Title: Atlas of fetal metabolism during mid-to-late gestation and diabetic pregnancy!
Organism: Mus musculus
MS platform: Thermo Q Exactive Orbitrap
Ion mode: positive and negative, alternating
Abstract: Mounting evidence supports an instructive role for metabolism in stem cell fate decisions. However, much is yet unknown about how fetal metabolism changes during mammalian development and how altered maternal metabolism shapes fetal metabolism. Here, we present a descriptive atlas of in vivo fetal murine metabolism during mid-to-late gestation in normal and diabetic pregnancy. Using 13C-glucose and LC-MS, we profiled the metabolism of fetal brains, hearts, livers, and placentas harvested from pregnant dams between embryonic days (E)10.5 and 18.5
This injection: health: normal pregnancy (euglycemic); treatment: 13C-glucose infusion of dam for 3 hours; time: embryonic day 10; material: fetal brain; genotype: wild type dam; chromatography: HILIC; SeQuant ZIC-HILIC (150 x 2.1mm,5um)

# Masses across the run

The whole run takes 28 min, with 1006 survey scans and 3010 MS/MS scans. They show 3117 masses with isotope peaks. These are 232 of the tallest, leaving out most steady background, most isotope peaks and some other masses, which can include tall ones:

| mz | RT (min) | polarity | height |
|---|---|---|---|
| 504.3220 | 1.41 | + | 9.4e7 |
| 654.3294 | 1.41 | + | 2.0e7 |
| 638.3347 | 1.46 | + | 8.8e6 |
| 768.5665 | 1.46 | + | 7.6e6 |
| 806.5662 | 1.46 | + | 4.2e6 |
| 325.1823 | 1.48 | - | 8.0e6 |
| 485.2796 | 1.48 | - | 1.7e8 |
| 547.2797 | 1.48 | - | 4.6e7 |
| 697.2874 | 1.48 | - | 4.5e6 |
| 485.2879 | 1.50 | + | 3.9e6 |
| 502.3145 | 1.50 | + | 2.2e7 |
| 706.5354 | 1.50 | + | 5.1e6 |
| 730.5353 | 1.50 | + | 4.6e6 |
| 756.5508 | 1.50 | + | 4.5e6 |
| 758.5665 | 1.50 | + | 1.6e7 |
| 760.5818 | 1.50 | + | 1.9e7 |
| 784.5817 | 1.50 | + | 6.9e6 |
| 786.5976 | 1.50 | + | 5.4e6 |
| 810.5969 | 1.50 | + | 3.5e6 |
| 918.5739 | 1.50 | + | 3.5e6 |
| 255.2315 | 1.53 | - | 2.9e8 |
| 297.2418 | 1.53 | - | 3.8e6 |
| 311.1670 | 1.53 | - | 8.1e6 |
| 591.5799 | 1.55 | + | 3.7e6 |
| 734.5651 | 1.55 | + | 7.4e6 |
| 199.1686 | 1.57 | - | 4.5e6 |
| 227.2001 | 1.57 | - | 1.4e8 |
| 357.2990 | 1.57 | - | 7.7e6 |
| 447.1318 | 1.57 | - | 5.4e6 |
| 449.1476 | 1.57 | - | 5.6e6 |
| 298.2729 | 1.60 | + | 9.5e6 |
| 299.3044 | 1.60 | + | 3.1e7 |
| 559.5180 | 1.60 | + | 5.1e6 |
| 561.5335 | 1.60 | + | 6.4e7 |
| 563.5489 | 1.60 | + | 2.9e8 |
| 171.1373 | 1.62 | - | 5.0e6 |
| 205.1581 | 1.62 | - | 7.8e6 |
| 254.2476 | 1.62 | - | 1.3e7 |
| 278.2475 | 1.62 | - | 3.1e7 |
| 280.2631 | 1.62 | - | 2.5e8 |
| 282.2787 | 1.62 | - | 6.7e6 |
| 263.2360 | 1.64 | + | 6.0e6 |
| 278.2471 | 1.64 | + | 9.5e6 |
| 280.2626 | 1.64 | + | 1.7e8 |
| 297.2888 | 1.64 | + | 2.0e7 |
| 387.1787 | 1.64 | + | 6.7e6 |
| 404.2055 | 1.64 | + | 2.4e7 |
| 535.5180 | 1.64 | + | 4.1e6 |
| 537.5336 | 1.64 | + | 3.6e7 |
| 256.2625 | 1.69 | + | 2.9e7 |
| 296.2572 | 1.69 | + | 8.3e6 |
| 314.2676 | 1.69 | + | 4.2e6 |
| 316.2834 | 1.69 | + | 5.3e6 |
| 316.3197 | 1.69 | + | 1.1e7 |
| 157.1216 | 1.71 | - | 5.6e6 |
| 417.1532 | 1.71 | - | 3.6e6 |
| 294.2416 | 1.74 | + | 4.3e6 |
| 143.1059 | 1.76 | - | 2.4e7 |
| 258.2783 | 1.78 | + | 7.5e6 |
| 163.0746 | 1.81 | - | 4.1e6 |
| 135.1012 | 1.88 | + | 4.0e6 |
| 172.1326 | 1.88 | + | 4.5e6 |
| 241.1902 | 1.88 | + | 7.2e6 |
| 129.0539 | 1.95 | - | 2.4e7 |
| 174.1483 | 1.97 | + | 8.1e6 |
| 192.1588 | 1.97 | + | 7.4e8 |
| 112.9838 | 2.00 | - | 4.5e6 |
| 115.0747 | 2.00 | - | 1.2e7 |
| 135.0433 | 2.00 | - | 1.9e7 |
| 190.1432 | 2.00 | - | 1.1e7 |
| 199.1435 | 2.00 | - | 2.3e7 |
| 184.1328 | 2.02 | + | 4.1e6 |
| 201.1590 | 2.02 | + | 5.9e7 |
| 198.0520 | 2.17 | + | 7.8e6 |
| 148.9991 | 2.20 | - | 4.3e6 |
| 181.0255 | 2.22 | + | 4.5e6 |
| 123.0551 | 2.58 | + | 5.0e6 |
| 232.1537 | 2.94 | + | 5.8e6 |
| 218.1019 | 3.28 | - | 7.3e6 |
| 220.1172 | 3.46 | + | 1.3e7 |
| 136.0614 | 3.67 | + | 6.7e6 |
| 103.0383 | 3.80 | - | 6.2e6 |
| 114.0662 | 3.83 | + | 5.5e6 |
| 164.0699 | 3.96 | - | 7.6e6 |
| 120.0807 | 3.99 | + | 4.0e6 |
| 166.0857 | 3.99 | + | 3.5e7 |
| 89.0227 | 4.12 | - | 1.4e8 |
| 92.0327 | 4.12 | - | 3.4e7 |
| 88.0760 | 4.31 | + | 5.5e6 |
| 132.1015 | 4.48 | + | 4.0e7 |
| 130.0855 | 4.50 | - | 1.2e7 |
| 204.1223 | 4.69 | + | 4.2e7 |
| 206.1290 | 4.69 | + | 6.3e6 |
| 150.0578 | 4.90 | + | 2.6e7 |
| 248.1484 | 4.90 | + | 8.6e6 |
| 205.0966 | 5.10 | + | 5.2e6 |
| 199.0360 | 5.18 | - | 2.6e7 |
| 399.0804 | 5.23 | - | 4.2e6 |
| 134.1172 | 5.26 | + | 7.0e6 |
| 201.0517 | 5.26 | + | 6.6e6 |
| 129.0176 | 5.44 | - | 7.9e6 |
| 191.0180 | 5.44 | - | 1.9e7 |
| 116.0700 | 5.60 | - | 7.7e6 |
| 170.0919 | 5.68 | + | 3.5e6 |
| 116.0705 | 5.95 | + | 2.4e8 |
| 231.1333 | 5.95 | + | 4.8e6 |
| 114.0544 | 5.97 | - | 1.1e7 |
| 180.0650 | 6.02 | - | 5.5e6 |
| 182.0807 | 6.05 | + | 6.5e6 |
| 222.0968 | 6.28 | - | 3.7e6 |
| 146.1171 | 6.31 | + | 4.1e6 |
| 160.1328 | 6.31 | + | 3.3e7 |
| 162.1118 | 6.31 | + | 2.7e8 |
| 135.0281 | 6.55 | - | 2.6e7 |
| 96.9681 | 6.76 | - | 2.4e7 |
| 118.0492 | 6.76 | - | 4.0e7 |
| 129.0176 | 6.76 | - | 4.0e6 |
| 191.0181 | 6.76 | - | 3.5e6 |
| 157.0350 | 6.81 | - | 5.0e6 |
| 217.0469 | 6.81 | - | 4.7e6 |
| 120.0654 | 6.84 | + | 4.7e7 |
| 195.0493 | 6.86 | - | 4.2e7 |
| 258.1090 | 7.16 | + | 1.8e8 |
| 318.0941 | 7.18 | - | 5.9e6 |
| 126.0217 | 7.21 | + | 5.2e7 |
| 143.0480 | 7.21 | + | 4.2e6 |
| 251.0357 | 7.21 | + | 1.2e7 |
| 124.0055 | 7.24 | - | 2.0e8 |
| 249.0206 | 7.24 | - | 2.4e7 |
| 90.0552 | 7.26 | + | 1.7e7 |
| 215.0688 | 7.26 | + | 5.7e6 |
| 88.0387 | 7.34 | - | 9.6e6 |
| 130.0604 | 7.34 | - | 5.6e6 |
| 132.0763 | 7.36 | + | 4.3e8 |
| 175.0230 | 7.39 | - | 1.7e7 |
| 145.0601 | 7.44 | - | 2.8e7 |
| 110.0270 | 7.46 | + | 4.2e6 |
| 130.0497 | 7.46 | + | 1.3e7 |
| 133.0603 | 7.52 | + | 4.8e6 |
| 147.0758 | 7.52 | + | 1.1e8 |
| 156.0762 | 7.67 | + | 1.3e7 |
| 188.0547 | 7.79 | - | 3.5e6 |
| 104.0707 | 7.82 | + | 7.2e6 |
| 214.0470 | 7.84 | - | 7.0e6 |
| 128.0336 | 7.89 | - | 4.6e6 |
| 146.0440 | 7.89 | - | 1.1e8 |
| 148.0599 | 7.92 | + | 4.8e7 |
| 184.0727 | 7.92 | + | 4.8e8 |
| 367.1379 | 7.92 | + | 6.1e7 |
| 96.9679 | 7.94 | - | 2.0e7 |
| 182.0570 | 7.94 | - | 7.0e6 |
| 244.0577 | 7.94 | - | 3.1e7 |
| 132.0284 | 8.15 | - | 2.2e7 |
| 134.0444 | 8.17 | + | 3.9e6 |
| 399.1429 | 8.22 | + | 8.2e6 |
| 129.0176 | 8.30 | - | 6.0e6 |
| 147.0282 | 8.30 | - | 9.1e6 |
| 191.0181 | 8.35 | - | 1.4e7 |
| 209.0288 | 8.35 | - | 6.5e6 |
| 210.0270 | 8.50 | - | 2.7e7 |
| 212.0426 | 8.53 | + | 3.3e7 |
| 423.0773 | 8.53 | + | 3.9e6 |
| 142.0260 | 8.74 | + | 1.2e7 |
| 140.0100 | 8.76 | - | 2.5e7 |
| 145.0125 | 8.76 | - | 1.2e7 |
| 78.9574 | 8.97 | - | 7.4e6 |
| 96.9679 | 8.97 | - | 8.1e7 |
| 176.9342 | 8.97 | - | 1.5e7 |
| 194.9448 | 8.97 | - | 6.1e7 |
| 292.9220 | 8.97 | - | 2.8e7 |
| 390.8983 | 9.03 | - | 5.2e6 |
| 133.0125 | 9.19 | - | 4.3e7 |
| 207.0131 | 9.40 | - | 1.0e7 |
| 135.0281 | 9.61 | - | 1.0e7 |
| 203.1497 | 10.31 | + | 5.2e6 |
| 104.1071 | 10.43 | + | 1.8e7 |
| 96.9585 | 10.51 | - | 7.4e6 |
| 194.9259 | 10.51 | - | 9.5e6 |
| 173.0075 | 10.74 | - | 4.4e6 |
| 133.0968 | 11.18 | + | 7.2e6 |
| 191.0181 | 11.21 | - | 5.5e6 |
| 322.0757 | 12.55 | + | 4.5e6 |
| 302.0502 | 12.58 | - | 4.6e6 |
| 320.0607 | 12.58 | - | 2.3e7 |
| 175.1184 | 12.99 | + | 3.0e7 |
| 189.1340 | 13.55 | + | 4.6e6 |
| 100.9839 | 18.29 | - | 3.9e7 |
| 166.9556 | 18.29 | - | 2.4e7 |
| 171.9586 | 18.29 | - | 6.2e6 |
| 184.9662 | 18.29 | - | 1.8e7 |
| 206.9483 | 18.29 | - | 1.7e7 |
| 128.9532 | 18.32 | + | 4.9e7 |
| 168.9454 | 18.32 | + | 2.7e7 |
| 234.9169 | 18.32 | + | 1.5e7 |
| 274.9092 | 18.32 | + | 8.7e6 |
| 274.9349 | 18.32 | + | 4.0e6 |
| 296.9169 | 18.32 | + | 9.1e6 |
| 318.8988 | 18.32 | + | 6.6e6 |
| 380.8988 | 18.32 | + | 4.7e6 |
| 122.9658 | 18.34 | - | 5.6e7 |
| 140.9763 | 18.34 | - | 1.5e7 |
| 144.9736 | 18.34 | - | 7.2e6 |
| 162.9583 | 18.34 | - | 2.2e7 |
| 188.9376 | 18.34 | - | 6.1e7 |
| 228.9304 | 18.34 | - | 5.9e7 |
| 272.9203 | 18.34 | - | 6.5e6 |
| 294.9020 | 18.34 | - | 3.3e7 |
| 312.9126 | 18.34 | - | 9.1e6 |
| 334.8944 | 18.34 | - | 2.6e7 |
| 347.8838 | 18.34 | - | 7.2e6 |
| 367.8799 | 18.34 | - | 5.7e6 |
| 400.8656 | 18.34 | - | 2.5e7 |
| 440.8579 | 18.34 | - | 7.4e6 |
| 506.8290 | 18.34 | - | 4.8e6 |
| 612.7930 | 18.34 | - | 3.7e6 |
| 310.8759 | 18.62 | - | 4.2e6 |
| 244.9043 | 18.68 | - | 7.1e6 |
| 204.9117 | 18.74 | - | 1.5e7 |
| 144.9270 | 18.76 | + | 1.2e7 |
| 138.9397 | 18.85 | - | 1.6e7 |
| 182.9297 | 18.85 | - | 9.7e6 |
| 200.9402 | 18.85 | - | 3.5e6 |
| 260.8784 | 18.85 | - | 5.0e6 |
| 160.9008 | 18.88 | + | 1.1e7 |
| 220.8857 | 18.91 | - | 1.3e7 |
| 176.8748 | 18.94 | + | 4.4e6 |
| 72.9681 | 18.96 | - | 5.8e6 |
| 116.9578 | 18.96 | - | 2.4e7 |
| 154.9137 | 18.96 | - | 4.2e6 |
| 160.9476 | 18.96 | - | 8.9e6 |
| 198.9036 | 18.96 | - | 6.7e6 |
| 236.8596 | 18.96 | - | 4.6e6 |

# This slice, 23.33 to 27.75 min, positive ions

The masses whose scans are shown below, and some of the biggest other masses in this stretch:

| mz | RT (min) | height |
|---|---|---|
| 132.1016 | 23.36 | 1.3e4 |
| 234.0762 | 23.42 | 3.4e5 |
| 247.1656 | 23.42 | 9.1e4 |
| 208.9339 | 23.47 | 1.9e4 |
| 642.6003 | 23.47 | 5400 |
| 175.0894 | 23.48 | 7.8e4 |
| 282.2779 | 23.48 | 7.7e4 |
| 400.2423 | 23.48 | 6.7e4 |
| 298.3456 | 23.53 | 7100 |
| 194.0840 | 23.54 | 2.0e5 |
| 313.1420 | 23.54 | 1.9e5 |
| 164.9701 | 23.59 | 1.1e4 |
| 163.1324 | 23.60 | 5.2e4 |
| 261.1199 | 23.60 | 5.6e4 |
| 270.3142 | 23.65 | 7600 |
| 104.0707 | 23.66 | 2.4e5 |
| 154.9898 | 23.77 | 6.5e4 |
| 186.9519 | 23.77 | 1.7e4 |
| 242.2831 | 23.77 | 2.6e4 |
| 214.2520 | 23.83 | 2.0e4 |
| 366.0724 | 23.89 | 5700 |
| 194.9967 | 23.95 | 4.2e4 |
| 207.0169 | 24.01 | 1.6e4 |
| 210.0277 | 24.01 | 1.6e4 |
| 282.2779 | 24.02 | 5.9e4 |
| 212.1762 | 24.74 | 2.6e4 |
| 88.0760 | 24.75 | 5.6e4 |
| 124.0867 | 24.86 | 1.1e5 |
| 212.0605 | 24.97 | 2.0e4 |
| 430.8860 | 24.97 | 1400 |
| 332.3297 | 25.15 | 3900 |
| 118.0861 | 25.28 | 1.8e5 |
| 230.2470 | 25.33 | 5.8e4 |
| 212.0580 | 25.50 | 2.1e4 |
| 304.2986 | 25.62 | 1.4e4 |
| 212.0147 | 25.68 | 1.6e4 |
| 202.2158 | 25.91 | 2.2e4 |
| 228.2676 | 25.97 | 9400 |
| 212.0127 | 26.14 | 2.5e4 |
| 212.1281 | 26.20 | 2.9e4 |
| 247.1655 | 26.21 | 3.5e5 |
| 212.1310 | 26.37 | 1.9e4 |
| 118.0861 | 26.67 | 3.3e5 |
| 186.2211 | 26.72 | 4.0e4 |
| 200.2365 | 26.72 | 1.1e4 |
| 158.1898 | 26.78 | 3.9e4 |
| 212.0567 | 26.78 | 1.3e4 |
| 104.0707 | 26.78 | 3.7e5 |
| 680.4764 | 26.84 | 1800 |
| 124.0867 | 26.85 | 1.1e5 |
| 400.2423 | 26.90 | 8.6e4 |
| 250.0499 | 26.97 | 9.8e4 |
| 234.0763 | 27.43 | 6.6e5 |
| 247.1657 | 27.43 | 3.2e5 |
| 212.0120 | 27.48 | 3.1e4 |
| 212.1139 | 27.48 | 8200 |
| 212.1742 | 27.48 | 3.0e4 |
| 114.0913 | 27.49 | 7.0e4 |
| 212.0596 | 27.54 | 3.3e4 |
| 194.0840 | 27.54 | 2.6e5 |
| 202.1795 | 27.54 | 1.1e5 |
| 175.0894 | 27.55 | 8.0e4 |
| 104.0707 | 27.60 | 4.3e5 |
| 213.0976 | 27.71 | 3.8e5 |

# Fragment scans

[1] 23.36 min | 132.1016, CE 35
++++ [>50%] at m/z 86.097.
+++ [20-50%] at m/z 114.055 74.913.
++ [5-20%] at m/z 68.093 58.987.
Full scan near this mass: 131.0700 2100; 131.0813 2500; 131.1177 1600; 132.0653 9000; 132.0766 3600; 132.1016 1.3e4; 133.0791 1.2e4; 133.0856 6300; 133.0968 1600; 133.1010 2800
Likely formula C6H13NO2 ([M+H]+, ion C6H14NO2+). Confidence 0.77. Class: Carboxylic acids and derivatives. The spectrum may be mixed.
Chance of each structure for C6H13NO2 [M+H]+: Isoleucine, CCC(C)C(N)C(=O)O: 27%; Leucine, CC(C)CC(N)C(=O)O: 6%; not listed: 67%
Peaks: 86.097 = C5H12N+ (CH2O2 lost)

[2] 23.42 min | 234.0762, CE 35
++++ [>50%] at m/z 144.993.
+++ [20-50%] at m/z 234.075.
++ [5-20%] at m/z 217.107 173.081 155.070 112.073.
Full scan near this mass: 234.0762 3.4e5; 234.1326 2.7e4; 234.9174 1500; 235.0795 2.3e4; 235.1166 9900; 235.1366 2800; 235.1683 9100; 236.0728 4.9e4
Tentatively C[N+](C)(CCO)CCCS(=O)(=O)[O-] (C7H17NO4S, [M+Na]+). Confidence 0.59. Class: Organic sulfonic acids and derivatives.
Chance of each structure for C7H17NO4S [M+Na]+: C[N+](C)(CCO)CCCS(=O)(=O)[O-]: 59%; not listed: 41%
Peaks: 234.075 = precursor; 144.993 = C3H6NaO3S+ (C4H11NO lost); 112.073 = C4H11NNaO+

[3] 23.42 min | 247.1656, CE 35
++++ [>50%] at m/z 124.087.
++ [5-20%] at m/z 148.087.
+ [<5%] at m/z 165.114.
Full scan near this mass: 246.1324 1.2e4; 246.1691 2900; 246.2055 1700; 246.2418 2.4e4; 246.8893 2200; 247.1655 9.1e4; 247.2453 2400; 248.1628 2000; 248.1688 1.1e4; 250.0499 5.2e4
Best ion formula, uncertain: C12H19N6+. Confidence 0.74.
Peaks: 165.114 = C8H13N4+ (C4H6N2 lost); 148.087 = C8H10N3+ (C4H9N3 lost); 124.087 = C6H10N3+

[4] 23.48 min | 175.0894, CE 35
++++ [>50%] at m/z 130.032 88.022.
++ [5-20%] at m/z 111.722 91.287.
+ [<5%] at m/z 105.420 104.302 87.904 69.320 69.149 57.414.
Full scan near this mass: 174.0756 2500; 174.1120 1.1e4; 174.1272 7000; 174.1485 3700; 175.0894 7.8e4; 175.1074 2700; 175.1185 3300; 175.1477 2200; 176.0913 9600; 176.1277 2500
Best ion formula, uncertain: C7H15N2OS+. Confidence 0.64.
Chance of each structure for C7H14N2OS [M+H]+: N,N-dimethylmorpholine-4-carbothioamide, CN(C)C(=S)N1CCOCC1: 35%; not listed: 65%
Peaks: 130.032 = C5H8NOS+ (C2H7N lost); 88.022 = C3H6NS+ (C4H9NO lost)

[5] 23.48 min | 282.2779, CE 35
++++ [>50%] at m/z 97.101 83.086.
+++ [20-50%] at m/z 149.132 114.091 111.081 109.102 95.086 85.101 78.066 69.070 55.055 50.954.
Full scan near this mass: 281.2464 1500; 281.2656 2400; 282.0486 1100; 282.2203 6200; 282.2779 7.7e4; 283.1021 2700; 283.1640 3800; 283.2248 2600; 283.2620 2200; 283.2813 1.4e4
Composition C18H36NO+; not identified further. Confidence 1.00. Class: Fatty Acyls.
Peaks: 149.132 = C11H17+; 114.091 = C6H12NO+; 111.081 = C7H11O+; 109.102 = C8H13+; 97.101 = C7H13+; 95.086 = C7H11+; 85.101 = C6H13+; 83.086 = C6H11+; 69.070 = C5H9+; 55.055 = C4H7+

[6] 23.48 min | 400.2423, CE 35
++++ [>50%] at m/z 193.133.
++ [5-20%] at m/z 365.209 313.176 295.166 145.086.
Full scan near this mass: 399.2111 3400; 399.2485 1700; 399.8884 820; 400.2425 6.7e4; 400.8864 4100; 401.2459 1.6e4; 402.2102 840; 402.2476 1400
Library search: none. Tentative formulas, best first: C19H34N3O6+, score 0.55. If right, neutral C19H33N3O6, [M+H]+. If C19H34N3O6+: assigned ions: 365.209 C19H29N2O5+, 313.176 C15H25N2O5+, 295.166 C15H23N2O4+, 193.133 C11H17N2O+, 145.086 C7H13O3+.

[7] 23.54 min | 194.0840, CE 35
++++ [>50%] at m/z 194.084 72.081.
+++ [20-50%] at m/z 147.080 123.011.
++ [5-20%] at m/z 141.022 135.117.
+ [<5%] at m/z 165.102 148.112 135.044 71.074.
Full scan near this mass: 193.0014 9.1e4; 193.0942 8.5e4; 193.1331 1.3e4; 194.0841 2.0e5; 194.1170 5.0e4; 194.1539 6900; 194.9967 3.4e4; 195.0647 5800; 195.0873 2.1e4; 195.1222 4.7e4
Likely formula C7H17NO4S ([M+H-H2O]+, ion C7H16NO3S+). This scan alone may not settle the call. Confidence 0.71.
Chance of each structure for C7H17NO4S [M+H-H2O]+: 3-[2-hydroxypropyl(methyl)amino]propane-1-sulfonic acid, CC(O)CN(C)CCCS(=O)(=O)O: 32%; not listed: 68%
Peaks: 194.084 = precursor; 123.011 = C3H7O3S+ (C4H9N lost); 72.081 = C4H10N+

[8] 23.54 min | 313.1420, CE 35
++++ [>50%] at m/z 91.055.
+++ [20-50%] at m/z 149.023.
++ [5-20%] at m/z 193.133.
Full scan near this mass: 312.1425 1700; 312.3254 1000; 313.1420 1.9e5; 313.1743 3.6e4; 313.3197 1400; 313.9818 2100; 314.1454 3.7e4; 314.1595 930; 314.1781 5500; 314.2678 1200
Likely Benzyl butyl phthalate, CCCCOC(=O)c1ccccc1C(=O)OCc1ccccc1 or a close isomer (C19H20O4, [M+H]+). Confidence 0.86. Class: Benzene and substituted derivatives.
Peaks: 149.023 = C8H5O3+; 91.055 = C7H7+

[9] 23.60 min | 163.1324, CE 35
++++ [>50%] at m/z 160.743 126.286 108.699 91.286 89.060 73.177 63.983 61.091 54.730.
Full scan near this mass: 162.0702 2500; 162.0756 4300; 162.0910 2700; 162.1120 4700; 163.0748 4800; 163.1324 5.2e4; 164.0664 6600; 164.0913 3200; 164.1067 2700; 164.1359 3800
Likely formula C8H18O3 ([M+H]+, ion C8H19O3+). Some main peaks are unassigned, so the spectrum may be mixed.

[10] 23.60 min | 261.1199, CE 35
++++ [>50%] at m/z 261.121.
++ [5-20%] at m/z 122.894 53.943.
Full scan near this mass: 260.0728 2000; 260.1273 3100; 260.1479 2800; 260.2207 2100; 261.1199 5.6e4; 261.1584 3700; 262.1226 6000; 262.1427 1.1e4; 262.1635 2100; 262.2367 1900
Composition C12H18N2NaO3+; not identified further. Another ion of the same compound would help confirm this.

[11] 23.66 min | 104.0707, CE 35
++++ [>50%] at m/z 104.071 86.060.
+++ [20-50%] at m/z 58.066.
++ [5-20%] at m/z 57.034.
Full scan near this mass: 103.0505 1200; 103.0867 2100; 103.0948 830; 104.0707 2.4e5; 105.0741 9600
Tentatively 3-aminoisobutanoic acid, CC(CN)C(=O)O (C4H9NO2, [M+H]+). Confidence 0.62.
Chance of each structure for C4H9NO2 [M+H]+: 3-aminoisobutanoic acid, CC(CN)C(=O)O: 62%; not listed: 38%
Peaks: 104.071 = precursor; 86.060 = C4H8NO+ (H2O lost); 58.066 = C3H8N+ (CH2O2 lost); 57.034 = C3H5O+ (CH5NO lost)

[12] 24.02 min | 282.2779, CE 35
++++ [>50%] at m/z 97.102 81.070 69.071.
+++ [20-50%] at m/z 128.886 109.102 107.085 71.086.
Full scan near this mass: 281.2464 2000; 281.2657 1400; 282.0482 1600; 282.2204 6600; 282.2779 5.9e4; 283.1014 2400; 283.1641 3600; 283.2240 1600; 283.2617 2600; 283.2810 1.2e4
Composition C18H36NO+; not identified further. Confidence 1.00.
Peaks: 109.102 = C8H13+; 107.085 = C8H11+; 97.102 = C7H13+; 81.070 = C6H9+; 71.086 = C5H11+; 69.071 = C5H9+

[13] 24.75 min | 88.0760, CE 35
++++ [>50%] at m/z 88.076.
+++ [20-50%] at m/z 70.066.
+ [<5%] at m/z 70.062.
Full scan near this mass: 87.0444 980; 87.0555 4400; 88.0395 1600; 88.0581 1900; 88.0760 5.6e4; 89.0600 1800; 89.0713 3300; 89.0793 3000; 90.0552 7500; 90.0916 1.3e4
Composition C4H10NO+; not identified further. Confidence 1.00.
Peaks: 88.076 = precursor; 70.066 = C4H8N+ (H2O lost)

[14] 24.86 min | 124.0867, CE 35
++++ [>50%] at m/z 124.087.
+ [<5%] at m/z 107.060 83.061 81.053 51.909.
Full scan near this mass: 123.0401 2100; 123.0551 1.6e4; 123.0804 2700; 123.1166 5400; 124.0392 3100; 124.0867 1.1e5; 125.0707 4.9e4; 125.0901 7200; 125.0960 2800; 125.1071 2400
Composition C6H10N3+; not identified further. Confidence 1.00.
Peaks: 124.087 = precursor; 107.060 = C6H7N2+ (NH3 lost); 83.061 = C4H7N2+ (C2H3N lost)

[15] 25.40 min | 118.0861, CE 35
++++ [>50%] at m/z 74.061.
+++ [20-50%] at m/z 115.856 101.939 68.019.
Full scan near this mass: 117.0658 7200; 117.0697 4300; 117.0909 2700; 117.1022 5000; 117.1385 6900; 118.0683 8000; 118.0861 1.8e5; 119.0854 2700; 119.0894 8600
Composition C5H12NO2+; not identified further. Some main peaks are unassigned, so the spectrum may be mixed.

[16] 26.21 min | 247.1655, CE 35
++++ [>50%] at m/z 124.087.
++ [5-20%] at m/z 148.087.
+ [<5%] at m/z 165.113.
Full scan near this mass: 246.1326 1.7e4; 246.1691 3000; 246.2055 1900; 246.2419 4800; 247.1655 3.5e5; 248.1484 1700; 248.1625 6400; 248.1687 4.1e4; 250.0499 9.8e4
Composition C12H19N6+; not identified further. Another ion of the same compound would help confirm this. Confidence 0.98.
Peaks: 165.113 = C8H13N4+ (C4H6N2 lost); 148.087 = C8H10N3+ (C4H9N3 lost); 124.087 = C6H10N3+

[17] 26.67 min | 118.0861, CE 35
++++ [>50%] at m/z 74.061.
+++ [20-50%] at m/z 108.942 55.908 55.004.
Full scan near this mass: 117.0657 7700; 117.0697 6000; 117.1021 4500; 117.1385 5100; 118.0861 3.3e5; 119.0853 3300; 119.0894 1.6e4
Composition C5H12NO2+; not identified further.

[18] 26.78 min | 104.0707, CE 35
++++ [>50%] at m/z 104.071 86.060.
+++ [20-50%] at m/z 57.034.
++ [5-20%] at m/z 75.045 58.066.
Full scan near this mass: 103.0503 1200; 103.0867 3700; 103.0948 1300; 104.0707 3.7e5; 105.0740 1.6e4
Tentatively 3-aminoisobutanoic acid, CC(CN)C(=O)O (C4H9NO2, [M+H]+). Confidence 0.62.
Chance of each structure for C4H9NO2 [M+H]+: 3-aminoisobutanoic acid, CC(CN)C(=O)O: 62%; not listed: 38%
Peaks: 104.071 = precursor; 86.060 = C4H8NO+ (H2O lost); 75.045 = C3H7O2+ (CH3N lost); 58.066 = C3H8N+ (CH2O2 lost); 57.034 = C3H5O+ (CH5NO lost)

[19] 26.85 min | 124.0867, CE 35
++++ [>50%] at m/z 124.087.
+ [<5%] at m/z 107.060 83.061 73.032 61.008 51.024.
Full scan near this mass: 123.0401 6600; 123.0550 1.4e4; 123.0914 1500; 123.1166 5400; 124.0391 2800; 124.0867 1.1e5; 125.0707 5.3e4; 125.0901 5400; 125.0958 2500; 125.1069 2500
Composition C6H10N3+; not identified further. Confidence 1.00.
Peaks: 124.087 = precursor; 107.060 = C6H7N2+ (NH3 lost); 83.061 = C4H7N2+ (C2H3N lost); 51.024 = C4H3+ (C2H7N3 lost)

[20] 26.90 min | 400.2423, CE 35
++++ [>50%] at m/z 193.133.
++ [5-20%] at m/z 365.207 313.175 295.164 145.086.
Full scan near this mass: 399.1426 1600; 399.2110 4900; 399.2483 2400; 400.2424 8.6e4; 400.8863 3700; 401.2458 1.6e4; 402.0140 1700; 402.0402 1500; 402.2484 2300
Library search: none. Tentative formulas, best first: C19H34N3O6+, score 0.58. If right, neutral C19H33N3O6, [M+H]+. If C19H34N3O6+: fragment formulas: 365.207 C19H29N2O5+, 313.175 C15H25N2O5+, 295.164 C15H23N2O4+, 193.133 C11H17N2O+, 145.086 C7H13O3+.

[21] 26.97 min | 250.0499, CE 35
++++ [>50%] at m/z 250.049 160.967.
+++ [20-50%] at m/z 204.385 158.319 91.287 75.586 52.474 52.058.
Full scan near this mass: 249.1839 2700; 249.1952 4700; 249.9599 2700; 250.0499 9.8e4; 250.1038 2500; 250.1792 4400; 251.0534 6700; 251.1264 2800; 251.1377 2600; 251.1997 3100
Composition C7H17KNO4S+; not identified further. Another ion of the same compound would help confirm this. Some main peaks are unassigned, so the spectrum may be mixed.

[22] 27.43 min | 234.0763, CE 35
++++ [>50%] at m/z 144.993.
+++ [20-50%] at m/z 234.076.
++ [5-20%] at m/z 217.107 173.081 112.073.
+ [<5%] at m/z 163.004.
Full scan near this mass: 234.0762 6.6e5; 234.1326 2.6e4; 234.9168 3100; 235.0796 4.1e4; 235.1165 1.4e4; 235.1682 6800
Tentatively C[N+](C)(CCO)CCCS(=O)(=O)[O-] (C7H17NO4S, [M+Na]+). Confidence 0.59. Class: Organic sulfonic acids and derivatives.
Chance of each structure for C7H17NO4S [M+Na]+: C[N+](C)(CCO)CCCS(=O)(=O)[O-]: 59%; not listed: 41%
Peaks: 234.076 = precursor; 163.004 = C3H8NaO4S+ (C4H9N lost); 144.993 = C3H6NaO3S+ (C4H11NO lost); 112.073 = C4H11NNaO+

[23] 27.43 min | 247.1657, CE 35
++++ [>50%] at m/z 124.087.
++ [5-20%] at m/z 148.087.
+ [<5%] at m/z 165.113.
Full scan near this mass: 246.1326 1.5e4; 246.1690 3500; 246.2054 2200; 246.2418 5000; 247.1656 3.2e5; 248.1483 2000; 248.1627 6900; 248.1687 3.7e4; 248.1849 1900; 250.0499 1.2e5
Best ion formula, uncertain: C12H19N6+. Confidence 0.74.
Peaks: 165.113 = C8H13N4+ (C4H6N2 lost); 148.087 = C8H10N3+ (C4H9N3 lost); 124.087 = C6H10N3+

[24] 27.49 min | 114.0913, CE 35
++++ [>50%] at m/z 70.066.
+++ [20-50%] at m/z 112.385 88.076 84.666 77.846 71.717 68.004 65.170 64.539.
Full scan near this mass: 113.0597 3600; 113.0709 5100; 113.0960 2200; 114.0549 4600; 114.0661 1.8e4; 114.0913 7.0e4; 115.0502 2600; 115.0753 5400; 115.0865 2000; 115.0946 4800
Likely formula C6H11NO ([M+H]+, ion C6H12NO+). Some main peaks are unassigned, so the spectrum may be mixed.

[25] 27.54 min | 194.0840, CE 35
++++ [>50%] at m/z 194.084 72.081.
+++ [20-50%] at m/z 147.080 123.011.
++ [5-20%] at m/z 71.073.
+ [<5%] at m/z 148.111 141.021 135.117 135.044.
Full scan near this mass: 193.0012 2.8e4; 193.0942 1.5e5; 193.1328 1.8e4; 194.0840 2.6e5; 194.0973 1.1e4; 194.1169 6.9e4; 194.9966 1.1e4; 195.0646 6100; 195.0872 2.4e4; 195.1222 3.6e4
Best ion formula, uncertain: C7H16NO3S+. Confidence 0.77.
Peaks: 194.084 = precursor; 123.011 = C3H7O3S+ (C4H9N lost); 72.081 = C4H10N+

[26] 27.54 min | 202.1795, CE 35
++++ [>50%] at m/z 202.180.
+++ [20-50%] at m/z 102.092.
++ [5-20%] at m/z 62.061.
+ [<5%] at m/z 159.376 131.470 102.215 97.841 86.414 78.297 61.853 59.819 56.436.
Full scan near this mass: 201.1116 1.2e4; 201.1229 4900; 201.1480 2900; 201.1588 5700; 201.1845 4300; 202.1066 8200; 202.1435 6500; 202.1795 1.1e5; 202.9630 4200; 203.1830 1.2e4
Likely 4-Hydroxy-1-(2-hydroxyethyl)-2,2,6,6-tetramethylpiperidine, CC1(C)CC(O)CC(C)(C)N1CCO or a close isomer (C11H23NO2, [M+H]+). Confidence 0.74.
Chance of each structure for C11H23NO2 [M+H]+: 4-Hydroxy-1-(2-hydroxyethyl)-2,2,6,6-tetramethylpiperidine, CC1(C)CC(O)CC(C)(C)N1CCO: 35%; not listed: 65%
Peaks: 202.180 = precursor; 102.092 = C5H12NO+; 62.061 = C2H8NO+

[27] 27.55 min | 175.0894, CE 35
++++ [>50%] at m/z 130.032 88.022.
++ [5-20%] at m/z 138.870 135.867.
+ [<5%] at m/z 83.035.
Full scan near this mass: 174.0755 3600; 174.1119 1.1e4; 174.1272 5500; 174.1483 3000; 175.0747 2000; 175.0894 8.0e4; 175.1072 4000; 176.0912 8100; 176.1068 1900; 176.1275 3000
Likely formula C7H14N2OS ([M+H]+, ion C7H15N2OS+). Confidence 0.82.
Chance of each structure for C7H14N2OS [M+H]+: N,N-dimethylmorpholine-4-carbothioamide, CN(C)C(=S)N1CCOCC1: 36%; 1,1,3-trimethyl-3-(2-oxopropyl)thiourea, CC(=O)CN(C)C(=S)N(C)C: 4%; not listed: 60%
Peaks: 130.032 = C5H8NOS+ (C2H7N lost); 88.022 = C3H6NS+ (C4H9NO lost)

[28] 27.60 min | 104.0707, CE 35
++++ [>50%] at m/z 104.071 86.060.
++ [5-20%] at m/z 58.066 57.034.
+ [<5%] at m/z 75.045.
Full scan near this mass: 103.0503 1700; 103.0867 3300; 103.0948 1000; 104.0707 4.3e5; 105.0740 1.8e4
Tentatively 3-aminoisobutanoic acid, CC(CN)C(=O)O (C4H9NO2, [M+H]+). Confidence 0.62.
Chance of each structure for C4H9NO2 [M+H]+: 3-aminoisobutanoic acid, CC(CN)C(=O)O: 62%; not listed: 38%
Peaks: 104.071 = precursor; 86.060 = C4H8NO+ (H2O lost); 75.045 = C3H7O2+ (CH3N lost); 58.066 = C3H8N+ (CH2O2 lost); 57.034 = C3H5O+ (CH5NO lost)

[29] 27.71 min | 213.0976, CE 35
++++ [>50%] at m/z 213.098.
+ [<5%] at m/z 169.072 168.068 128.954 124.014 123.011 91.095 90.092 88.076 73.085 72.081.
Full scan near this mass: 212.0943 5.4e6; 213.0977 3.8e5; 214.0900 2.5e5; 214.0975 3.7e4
Composition C7H18NO4S+; not identified further. Confidence 0.98. Class: Organic sulfonic acids and derivatives. The selected precursor is its M+1 isotope peak.

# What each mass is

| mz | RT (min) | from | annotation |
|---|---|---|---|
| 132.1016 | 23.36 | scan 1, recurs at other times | probably C6H13NO2 [M+H]+ (the spectrum may be mixed) (perhaps background, or a peak's tail) |
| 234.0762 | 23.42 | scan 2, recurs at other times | tentatively C[N+](C)(CCO)CCCS(=O)(=O)[O-], C7H17NO4S [M+Na]+, usually a lab contaminant (perhaps background, or a peak's tail) |
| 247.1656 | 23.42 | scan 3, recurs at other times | tentatively C12H19N6+ (perhaps background, or a peak's tail) |
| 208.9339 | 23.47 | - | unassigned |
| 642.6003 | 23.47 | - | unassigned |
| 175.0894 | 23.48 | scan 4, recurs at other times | tentatively C7H15N2OS+ (perhaps background, or a peak's tail) |
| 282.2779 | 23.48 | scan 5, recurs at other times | C18H36NO+ (perhaps background, or a peak's tail) |
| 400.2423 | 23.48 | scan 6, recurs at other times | unassigned (perhaps background, or a peak's tail) |
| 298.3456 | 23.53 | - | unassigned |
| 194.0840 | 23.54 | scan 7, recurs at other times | probably C7H17NO4S [M+H-H2O]+ (perhaps background, or a peak's tail) |
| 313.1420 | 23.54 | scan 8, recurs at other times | likely Benzyl butyl phthalate or an isomer, C19H20O4 [M+H]+, usually a lab contaminant (perhaps background, or a peak's tail) |
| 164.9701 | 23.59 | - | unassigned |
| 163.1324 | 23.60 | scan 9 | probably C8H18O3 [M+H]+ (the spectrum may be mixed) |
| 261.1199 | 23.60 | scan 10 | probably C12H18N2NaO3+ |
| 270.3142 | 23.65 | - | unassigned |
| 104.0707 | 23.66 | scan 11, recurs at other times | tentatively 3-aminoisobutanoic acid, C4H9NO2 [M+H]+ (perhaps background, or a peak's tail) |
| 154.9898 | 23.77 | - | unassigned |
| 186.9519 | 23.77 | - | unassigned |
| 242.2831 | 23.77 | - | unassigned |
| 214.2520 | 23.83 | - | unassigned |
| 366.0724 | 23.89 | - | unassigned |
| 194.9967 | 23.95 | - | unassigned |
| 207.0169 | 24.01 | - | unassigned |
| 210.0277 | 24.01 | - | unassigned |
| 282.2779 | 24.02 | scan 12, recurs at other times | C18H36NO+ (perhaps background, or a peak's tail) |
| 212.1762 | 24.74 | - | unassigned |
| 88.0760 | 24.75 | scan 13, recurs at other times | C4H10NO+ (perhaps background, or a peak's tail) |
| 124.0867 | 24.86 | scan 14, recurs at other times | C6H10N3+ (perhaps background, or a peak's tail) |
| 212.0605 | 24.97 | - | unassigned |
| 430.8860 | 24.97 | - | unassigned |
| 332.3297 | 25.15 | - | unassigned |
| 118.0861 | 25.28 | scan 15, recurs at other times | probably C5H12NO2+ (the spectrum may be mixed) (perhaps background, or a peak's tail) |
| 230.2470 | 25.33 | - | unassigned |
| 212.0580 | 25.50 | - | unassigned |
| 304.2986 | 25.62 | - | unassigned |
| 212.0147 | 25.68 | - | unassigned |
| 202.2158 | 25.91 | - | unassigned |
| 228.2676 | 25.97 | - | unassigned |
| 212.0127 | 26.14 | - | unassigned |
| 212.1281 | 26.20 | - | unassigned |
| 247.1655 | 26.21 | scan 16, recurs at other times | probably C12H19N6+ (perhaps background, or a peak's tail) |
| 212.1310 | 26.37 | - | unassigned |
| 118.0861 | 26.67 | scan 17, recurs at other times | probably C5H12NO2+ (perhaps background, or a peak's tail) |
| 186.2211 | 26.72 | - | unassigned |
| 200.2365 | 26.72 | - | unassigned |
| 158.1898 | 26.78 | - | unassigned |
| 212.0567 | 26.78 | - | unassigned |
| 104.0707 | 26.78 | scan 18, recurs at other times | tentatively 3-aminoisobutanoic acid, C4H9NO2 [M+H]+ (perhaps background, or a peak's tail) |
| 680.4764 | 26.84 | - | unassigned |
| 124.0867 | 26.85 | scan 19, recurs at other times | C6H10N3+ (perhaps background, or a peak's tail) |
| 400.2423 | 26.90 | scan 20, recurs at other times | unassigned (perhaps background, or a peak's tail) |
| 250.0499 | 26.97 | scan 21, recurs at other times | probably C7H17KNO4S+ (the spectrum may be mixed) (perhaps background, or a peak's tail) |
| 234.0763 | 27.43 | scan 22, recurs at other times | tentatively C[N+](C)(CCO)CCCS(=O)(=O)[O-], C7H17NO4S [M+Na]+, usually a lab contaminant (perhaps background, or a peak's tail) |
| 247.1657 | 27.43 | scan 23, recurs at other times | tentatively C12H19N6+ (perhaps background, or a peak's tail) |
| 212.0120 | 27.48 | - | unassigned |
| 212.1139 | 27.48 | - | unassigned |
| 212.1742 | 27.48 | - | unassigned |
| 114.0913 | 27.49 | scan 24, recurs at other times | probably C6H11NO [M+H]+ (the spectrum may be mixed) (perhaps background, or a peak's tail) |
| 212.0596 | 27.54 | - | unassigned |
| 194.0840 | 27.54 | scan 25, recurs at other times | tentatively C7H16NO3S+ (perhaps background, or a peak's tail) |
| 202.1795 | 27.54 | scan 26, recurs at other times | likely 4-Hydroxy-1-(2-hydroxyethyl)-2,2,6,6-tetramethylpiperidine or an isomer, C11H23NO2 [M+H]+, usually a lab contaminant (perhaps background, or a peak's tail) |
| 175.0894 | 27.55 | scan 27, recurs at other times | probably C7H14N2OS [M+H]+ (perhaps background, or a peak's tail) |
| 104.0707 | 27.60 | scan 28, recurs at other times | tentatively 3-aminoisobutanoic acid, C4H9NO2 [M+H]+ (perhaps background, or a peak's tail) |
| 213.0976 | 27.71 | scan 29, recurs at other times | perhaps an isotope peak of C7H18NO4S+ (perhaps background, or a peak's tail) |